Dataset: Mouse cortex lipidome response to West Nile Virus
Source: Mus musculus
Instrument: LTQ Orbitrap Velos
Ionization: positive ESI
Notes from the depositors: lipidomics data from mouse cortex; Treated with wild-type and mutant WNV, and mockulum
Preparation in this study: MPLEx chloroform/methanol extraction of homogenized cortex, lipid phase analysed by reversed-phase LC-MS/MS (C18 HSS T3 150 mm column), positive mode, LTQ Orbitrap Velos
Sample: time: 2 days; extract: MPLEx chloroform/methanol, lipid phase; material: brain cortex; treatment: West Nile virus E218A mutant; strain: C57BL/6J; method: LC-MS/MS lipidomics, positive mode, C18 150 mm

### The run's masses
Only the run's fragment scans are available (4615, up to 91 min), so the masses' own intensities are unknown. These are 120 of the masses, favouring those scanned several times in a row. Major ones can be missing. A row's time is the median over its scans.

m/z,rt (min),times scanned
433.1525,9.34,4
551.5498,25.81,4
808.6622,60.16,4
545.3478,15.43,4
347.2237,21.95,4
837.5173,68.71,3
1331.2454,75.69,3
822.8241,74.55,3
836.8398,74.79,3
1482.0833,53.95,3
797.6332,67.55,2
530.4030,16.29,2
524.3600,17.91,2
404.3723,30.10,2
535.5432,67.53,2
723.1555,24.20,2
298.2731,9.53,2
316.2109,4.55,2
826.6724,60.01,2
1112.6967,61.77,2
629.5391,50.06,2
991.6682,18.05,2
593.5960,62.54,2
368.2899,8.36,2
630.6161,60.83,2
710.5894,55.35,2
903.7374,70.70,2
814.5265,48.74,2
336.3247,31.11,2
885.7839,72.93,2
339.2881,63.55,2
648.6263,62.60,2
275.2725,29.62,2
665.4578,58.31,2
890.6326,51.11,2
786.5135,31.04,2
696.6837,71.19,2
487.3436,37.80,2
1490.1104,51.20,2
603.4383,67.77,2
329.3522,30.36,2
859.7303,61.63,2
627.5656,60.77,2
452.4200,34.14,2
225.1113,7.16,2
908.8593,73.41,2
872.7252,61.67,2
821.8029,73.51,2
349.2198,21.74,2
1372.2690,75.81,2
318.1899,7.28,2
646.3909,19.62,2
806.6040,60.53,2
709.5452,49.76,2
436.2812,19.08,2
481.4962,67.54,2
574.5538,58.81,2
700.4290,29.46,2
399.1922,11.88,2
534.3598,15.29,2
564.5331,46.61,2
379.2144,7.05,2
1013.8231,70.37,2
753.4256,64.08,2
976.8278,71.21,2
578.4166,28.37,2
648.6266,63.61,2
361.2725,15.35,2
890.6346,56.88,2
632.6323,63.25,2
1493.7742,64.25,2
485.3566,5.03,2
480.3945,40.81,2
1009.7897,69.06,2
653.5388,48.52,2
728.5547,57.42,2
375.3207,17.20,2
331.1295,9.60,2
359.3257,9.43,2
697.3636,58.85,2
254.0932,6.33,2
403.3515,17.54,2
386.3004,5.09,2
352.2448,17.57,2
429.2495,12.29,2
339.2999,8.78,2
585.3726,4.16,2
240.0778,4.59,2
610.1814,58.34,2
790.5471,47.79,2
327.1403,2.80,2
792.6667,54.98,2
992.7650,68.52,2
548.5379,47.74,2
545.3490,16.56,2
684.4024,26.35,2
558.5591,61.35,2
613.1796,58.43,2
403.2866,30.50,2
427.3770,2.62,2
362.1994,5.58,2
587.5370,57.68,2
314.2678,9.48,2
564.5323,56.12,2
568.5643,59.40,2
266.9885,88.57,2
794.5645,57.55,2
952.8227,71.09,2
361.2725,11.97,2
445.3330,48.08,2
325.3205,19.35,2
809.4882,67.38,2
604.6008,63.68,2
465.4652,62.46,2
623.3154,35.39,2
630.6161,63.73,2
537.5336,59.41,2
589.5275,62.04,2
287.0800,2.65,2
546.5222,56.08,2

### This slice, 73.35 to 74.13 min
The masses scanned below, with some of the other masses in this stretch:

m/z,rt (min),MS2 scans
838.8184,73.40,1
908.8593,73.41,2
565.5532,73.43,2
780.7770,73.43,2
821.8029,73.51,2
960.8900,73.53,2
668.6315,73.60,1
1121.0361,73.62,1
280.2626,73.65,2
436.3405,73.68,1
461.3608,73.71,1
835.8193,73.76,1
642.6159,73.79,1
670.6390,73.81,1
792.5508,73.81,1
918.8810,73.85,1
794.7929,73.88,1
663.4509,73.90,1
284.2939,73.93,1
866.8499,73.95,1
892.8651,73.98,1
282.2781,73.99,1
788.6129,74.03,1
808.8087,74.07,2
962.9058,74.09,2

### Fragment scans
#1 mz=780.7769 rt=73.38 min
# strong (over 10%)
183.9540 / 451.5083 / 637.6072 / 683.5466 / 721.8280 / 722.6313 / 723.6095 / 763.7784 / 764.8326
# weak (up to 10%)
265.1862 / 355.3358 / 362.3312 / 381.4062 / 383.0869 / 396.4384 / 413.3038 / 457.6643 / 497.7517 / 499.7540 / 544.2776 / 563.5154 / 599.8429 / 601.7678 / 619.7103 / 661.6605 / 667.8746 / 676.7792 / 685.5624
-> Best ion formula, uncertain: C50H102NO4+. This scan alone may not settle the call.

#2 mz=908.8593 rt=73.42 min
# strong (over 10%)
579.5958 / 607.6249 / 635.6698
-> The ion is C57H114NO6+. Likely class: Glycerolipids.
Peak assignments:
635.6698: C43H87O2+

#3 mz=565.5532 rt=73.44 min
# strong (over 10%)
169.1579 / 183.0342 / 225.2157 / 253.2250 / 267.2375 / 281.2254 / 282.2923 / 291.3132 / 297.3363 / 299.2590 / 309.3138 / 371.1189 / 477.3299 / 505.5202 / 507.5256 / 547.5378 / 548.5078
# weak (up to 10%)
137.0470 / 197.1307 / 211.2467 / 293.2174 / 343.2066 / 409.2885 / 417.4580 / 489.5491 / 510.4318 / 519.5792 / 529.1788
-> Best ion formula, uncertain: C37H73O3+.

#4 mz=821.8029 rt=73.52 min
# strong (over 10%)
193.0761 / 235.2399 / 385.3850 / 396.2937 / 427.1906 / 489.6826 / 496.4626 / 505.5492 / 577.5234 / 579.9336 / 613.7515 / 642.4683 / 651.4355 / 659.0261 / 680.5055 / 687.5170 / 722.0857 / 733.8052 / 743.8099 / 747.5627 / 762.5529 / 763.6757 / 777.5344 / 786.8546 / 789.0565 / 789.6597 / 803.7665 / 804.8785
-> Best ion formula, uncertain: C52H105N2O4+. This ion alone may not settle the call.

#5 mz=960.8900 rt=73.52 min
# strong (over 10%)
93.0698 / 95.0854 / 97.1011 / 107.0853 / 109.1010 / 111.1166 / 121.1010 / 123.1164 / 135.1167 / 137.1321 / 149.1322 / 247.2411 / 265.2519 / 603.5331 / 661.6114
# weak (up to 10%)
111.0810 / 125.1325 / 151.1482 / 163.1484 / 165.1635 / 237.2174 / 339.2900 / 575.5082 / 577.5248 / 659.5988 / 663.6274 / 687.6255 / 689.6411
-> triacylglycerol; TG 58:2; C61H114O6; [M+NH4]+.
Peak assignments:
689.6411: C45H85O4+
687.6255: C45H83O4+
663.6274: C43H83O4+
661.6114: C43H81O4+
659.5988: C43H79O4+
603.5331: C39H71O4+
339.2900: C21H39O3+
265.2519: C18H33O+
247.2411: C18H31+
165.1635: C12H21+
163.1484: C12H19+
151.1482: C11H19+
149.1322: C11H17+
137.1321: C10H17+
135.1167: C10H15+
125.1325: C9H17+
123.1164: C9H15+
121.1010: C9H13+
111.1166: C8H15+
111.0810: C7H11O+
109.1010: C8H13+
107.0853: C8H11+
97.1011: C7H13+
95.0854: C7H11+
93.0698: C7H9+

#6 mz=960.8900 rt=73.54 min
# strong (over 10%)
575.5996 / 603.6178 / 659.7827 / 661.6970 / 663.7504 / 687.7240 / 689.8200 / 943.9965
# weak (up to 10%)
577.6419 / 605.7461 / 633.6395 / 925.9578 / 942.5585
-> Best ion formula, uncertain: C61H118NO6+. This scan alone may not settle the call.

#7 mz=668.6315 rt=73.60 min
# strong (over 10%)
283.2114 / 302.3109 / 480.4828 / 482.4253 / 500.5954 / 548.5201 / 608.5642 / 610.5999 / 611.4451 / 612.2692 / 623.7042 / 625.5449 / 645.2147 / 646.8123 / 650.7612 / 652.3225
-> Best ion formula, uncertain: C45H82NO2+. This scan alone may not settle the call.

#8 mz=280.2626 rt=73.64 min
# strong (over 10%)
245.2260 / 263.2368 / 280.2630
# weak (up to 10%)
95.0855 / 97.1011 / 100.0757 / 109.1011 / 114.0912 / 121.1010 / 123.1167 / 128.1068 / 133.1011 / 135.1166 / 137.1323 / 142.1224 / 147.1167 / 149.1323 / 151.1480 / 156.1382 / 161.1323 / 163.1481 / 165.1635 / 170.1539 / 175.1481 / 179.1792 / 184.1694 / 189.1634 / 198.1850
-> The ion is C18H34NO+.
Peak assignments:
280.2630: C18H34NO+ precursor
263.2368: C18H31O+ (NH3 lost)
245.2260: C18H29+ (H2O + NH3 lost)
198.1850: C12H24NO+ (C6H10 lost)
184.1694: C11H22NO+ (C7H12 lost)
179.1792: C13H23+ (C5H11NO lost)
170.1539: C10H20NO+ (C8H14 lost)
165.1635: C12H21+ (C6H13NO lost)
163.1481: C12H19+ (C6H15NO lost)
156.1382: C9H18NO+ (C9H16 lost)
151.1480: C11H19+ (C7H15NO lost)
149.1323: C11H17+ (C7H17NO lost)
147.1167: C11H15+
142.1224: C8H16NO+ (C10H18 lost)
137.1323: C10H17+ (C8H17NO lost)
135.1166: C10H15+ (C8H19NO lost)
133.1011: C10H13+
128.1068: C7H14NO+ (C11H20 lost)
123.1167: C9H15+ (C9H19NO lost)
121.1010: C9H13+ (C9H21NO lost)
114.0912: C6H12NO+ (C12H22 lost)
109.1011: C8H13+ (C10H21NO lost)
97.1011: C7H13+ (C11H21NO lost)
95.0855: C7H11+ (C11H23NO lost)

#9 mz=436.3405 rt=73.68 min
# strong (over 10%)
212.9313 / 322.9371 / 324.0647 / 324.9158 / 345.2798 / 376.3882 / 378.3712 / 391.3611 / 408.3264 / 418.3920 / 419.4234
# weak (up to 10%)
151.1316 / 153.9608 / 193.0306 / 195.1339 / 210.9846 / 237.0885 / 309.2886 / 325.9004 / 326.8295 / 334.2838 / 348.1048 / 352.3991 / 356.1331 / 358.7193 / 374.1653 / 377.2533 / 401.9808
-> Best ion formula, uncertain: C26H46NO4+. Some main peaks are unassigned, so the spectrum may be mixed.

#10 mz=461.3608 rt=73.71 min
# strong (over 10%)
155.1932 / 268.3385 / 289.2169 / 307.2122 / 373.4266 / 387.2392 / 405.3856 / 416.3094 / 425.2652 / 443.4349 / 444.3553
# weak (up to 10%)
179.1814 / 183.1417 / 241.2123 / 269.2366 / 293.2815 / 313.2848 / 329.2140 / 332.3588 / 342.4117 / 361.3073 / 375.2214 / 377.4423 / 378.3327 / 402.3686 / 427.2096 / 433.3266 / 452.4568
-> The ion is C29H49O4+. This scan alone may not settle the call. Some main peaks are unassigned, so the spectrum may be mixed.

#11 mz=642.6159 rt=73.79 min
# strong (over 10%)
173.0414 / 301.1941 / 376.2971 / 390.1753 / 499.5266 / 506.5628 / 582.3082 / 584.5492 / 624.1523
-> Best ion formula, uncertain: C43H80NO2+.

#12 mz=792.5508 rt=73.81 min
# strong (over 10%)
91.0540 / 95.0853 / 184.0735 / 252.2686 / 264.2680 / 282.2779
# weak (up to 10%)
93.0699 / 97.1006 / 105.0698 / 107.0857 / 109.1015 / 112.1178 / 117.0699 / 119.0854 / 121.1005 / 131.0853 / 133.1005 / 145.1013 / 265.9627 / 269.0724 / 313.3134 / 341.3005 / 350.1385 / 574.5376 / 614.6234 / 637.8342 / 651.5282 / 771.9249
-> The ion is C45H79NO8P+.
Peak assignments:
574.5376: C34H72NO5+
282.2779: C18H36NO+
264.2680: C18H34N+
252.2686: C17H34N+
184.0735: C5H15NO4P+
145.1013: C11H13+
133.1005: C10H13+
131.0853: C10H11+
121.1005: C9H13+
119.0854: C9H11+
117.0699: C9H9+
109.1015: C8H13+
107.0857: C8H11+
105.0698: C8H9+
97.1006: C7H13+
95.0853: C7H11+
93.0699: C7H9+
91.0540: C7H7+

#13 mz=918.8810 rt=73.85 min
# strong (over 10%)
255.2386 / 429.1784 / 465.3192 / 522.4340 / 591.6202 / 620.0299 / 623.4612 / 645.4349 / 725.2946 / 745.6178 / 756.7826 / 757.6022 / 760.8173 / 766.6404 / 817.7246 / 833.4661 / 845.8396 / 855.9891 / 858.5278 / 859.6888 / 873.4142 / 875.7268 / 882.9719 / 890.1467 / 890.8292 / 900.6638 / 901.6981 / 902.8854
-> Best ion formula, uncertain: C59H116NO5+. This scan alone may not settle the call.

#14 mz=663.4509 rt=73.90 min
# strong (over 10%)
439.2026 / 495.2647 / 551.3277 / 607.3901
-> Likely Tris(2,4-di-tert-butylphenyl)phosphate, CC(C)(C)c1ccc(OP(=O)(Oc2ccc(C(C)(C)C)cc2C(C)(C)C)Oc2ccc(C(C)(C)C)cc2C(C)(C)C)c(C(C)(C)C)c1 (C42H63O4P, [M+H]+).
Chance of each structure for C42H63O4P [M+H]+:
Tris(2,4-di-tert-butylphenyl)phosphate, CC(C)(C)c1ccc(OP(=O)(Oc2ccc(C(C)(C)C)cc2C(C)(C)C)Oc2ccc(C(C)(C)C)cc2C(C)(C)C)c(C(C)(C)C)c1 0.80
tris(3,5-ditert-butylphenyl) phosphate, CC(C)(C)c1cc(OP(=O)(Oc2cc(C(C)(C)C)cc(C(C)(C)C)c2)Oc2cc(C(C)(C)C)cc(C(C)(C)C)c2)cc(C(C)(C)C)c1 0.04
not listed 0.16
Peak assignments:
607.3901: C38H56O4P+ (C4H8 lost)
551.3277: C34H48O4P+ (C8H16 lost)
495.2647: C30H40O4P+ (C12H24 lost)
439.2026: C26H32O4P+

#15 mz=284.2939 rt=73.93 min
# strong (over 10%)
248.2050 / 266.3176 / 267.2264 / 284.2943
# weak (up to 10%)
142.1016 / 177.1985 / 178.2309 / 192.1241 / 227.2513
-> Best ion formula, uncertain: C18H38NO+.

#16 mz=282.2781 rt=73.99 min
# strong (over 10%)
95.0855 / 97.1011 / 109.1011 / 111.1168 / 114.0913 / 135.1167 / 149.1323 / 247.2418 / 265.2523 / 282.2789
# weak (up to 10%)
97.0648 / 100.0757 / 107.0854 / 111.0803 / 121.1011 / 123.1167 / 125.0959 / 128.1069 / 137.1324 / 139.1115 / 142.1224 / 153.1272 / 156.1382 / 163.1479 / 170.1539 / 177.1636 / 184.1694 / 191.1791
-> Tentatively the lipid FA 18:1 amide (C18H35NO, [M+H]+).
Peak assignments:
282.2789: C18H36NO+ precursor
265.2523: C18H33O+ (NH3 lost)
247.2418: C18H31+ (H2O + NH3 lost)
184.1694: C11H22NO+ (C7H14 lost)
170.1539: C10H20NO+ (C8H16 lost)
156.1382: C9H18NO+ (C9H18 lost)
153.1272: C10H17O+ (C8H19N lost)
149.1323: C11H17+
142.1224: C8H16NO+ (C10H20 lost)
139.1115: C9H15O+ (C9H21N lost)
137.1324: C10H17+ (C8H19NO lost)
135.1167: C10H15+
128.1069: C7H14NO+ (C11H22 lost)
125.0959: C8H13O+ (C10H23N lost)
123.1167: C9H15+ (C9H21NO lost)
121.1011: C9H13+
114.0913: C6H12NO+ (C12H24 lost)
111.1168: C8H15+ (C10H21NO lost)
111.0803: C7H11O+ (C11H25N lost)
109.1011: C8H13+ (C10H23NO lost)
107.0854: C8H11+
100.0757: C5H10NO+ (C13H26 lost)
97.1011: C7H13+ (C11H23NO lost)
97.0648: C6H9O+ (C12H27N lost)
95.0855: C7H11+ (C11H25NO lost)

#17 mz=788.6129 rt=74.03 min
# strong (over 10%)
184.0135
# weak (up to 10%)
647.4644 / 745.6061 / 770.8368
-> Best ion formula, uncertain: C44H87NO8P+. This scan alone may not settle the call.
Peak assignments:
647.4644: C35H68O8P+ (C9H19N lost)

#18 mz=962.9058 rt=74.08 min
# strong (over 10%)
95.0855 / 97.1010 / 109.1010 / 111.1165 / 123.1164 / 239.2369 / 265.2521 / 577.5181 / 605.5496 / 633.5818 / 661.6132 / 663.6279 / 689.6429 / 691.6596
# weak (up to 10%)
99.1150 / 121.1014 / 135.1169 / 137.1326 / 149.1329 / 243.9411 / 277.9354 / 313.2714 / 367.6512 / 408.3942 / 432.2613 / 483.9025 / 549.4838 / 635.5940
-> Level 3: TG 58:1 | C61H116O6 | [M+NH4]+.
Peak assignments:
691.6596: C45H87O4+
689.6429: C45H85O4+
663.6279: C43H83O4+
661.6132: C43H81O4+
635.5940: C41H79O4+
633.5818: C41H77O4+
605.5496: C39H73O4+
577.5181: C37H69O4+
265.2521: C18H33O+
239.2369: C16H31O+
149.1329: C11H17+
137.1326: C10H17+
135.1169: C10H15+
123.1164: C9H15+
121.1014: C9H13+
111.1165: C8H15+
109.1010: C8H13+
97.1010: C7H13+
95.0855: C7H11+

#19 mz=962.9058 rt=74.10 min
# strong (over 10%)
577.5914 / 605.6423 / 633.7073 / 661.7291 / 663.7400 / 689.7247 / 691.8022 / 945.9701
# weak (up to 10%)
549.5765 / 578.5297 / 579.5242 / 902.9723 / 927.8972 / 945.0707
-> Best ion formula, uncertain: C61H120NO6+.

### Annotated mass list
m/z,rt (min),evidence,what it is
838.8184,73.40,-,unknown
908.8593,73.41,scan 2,C57H114NO6+
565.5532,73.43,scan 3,tentatively C37H73O3+
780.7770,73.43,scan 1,tentatively C50H102NO4+
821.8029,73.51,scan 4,tentatively C52H105N2O4+
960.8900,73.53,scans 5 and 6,"TG 58:2, C61H114O6 [M+NH4]+"
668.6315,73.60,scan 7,tentatively C45H82NO2+
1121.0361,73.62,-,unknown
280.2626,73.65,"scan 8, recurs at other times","C18H34NO+ (perhaps background, or a peak's tail)"
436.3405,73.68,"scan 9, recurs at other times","tentatively C26H46NO4+ (the spectrum may be mixed) (perhaps background, or a peak's tail)"
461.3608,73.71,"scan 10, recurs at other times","probably C29H49O4+ (the spectrum may be mixed) (perhaps background, or a peak's tail)"
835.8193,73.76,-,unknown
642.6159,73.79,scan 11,tentatively C43H80NO2+
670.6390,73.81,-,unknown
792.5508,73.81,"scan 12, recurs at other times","C45H79NO8P+ (perhaps background, or a peak's tail)"
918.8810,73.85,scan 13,tentatively C59H116NO5+
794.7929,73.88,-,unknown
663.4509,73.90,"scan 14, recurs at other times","likely Tris(2,4-di-tert-butylphenyl)phosphate, C42H63O4P [M+H]+, usually a lab contaminant (perhaps background, or a peak's tail)"
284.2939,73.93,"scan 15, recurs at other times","tentatively C18H38NO+ (perhaps background, or a peak's tail)"
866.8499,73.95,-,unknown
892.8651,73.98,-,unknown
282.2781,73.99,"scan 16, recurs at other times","tentatively FA 18:1 amide, C18H35NO [M+H]+, usually a lab contaminant (perhaps background, or a peak's tail)"
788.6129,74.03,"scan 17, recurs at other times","tentatively C44H87NO8P+ (perhaps background, or a peak's tail)"
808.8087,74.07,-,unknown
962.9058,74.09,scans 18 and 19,"TG 58:1, C61H116O6 [M+NH4]+"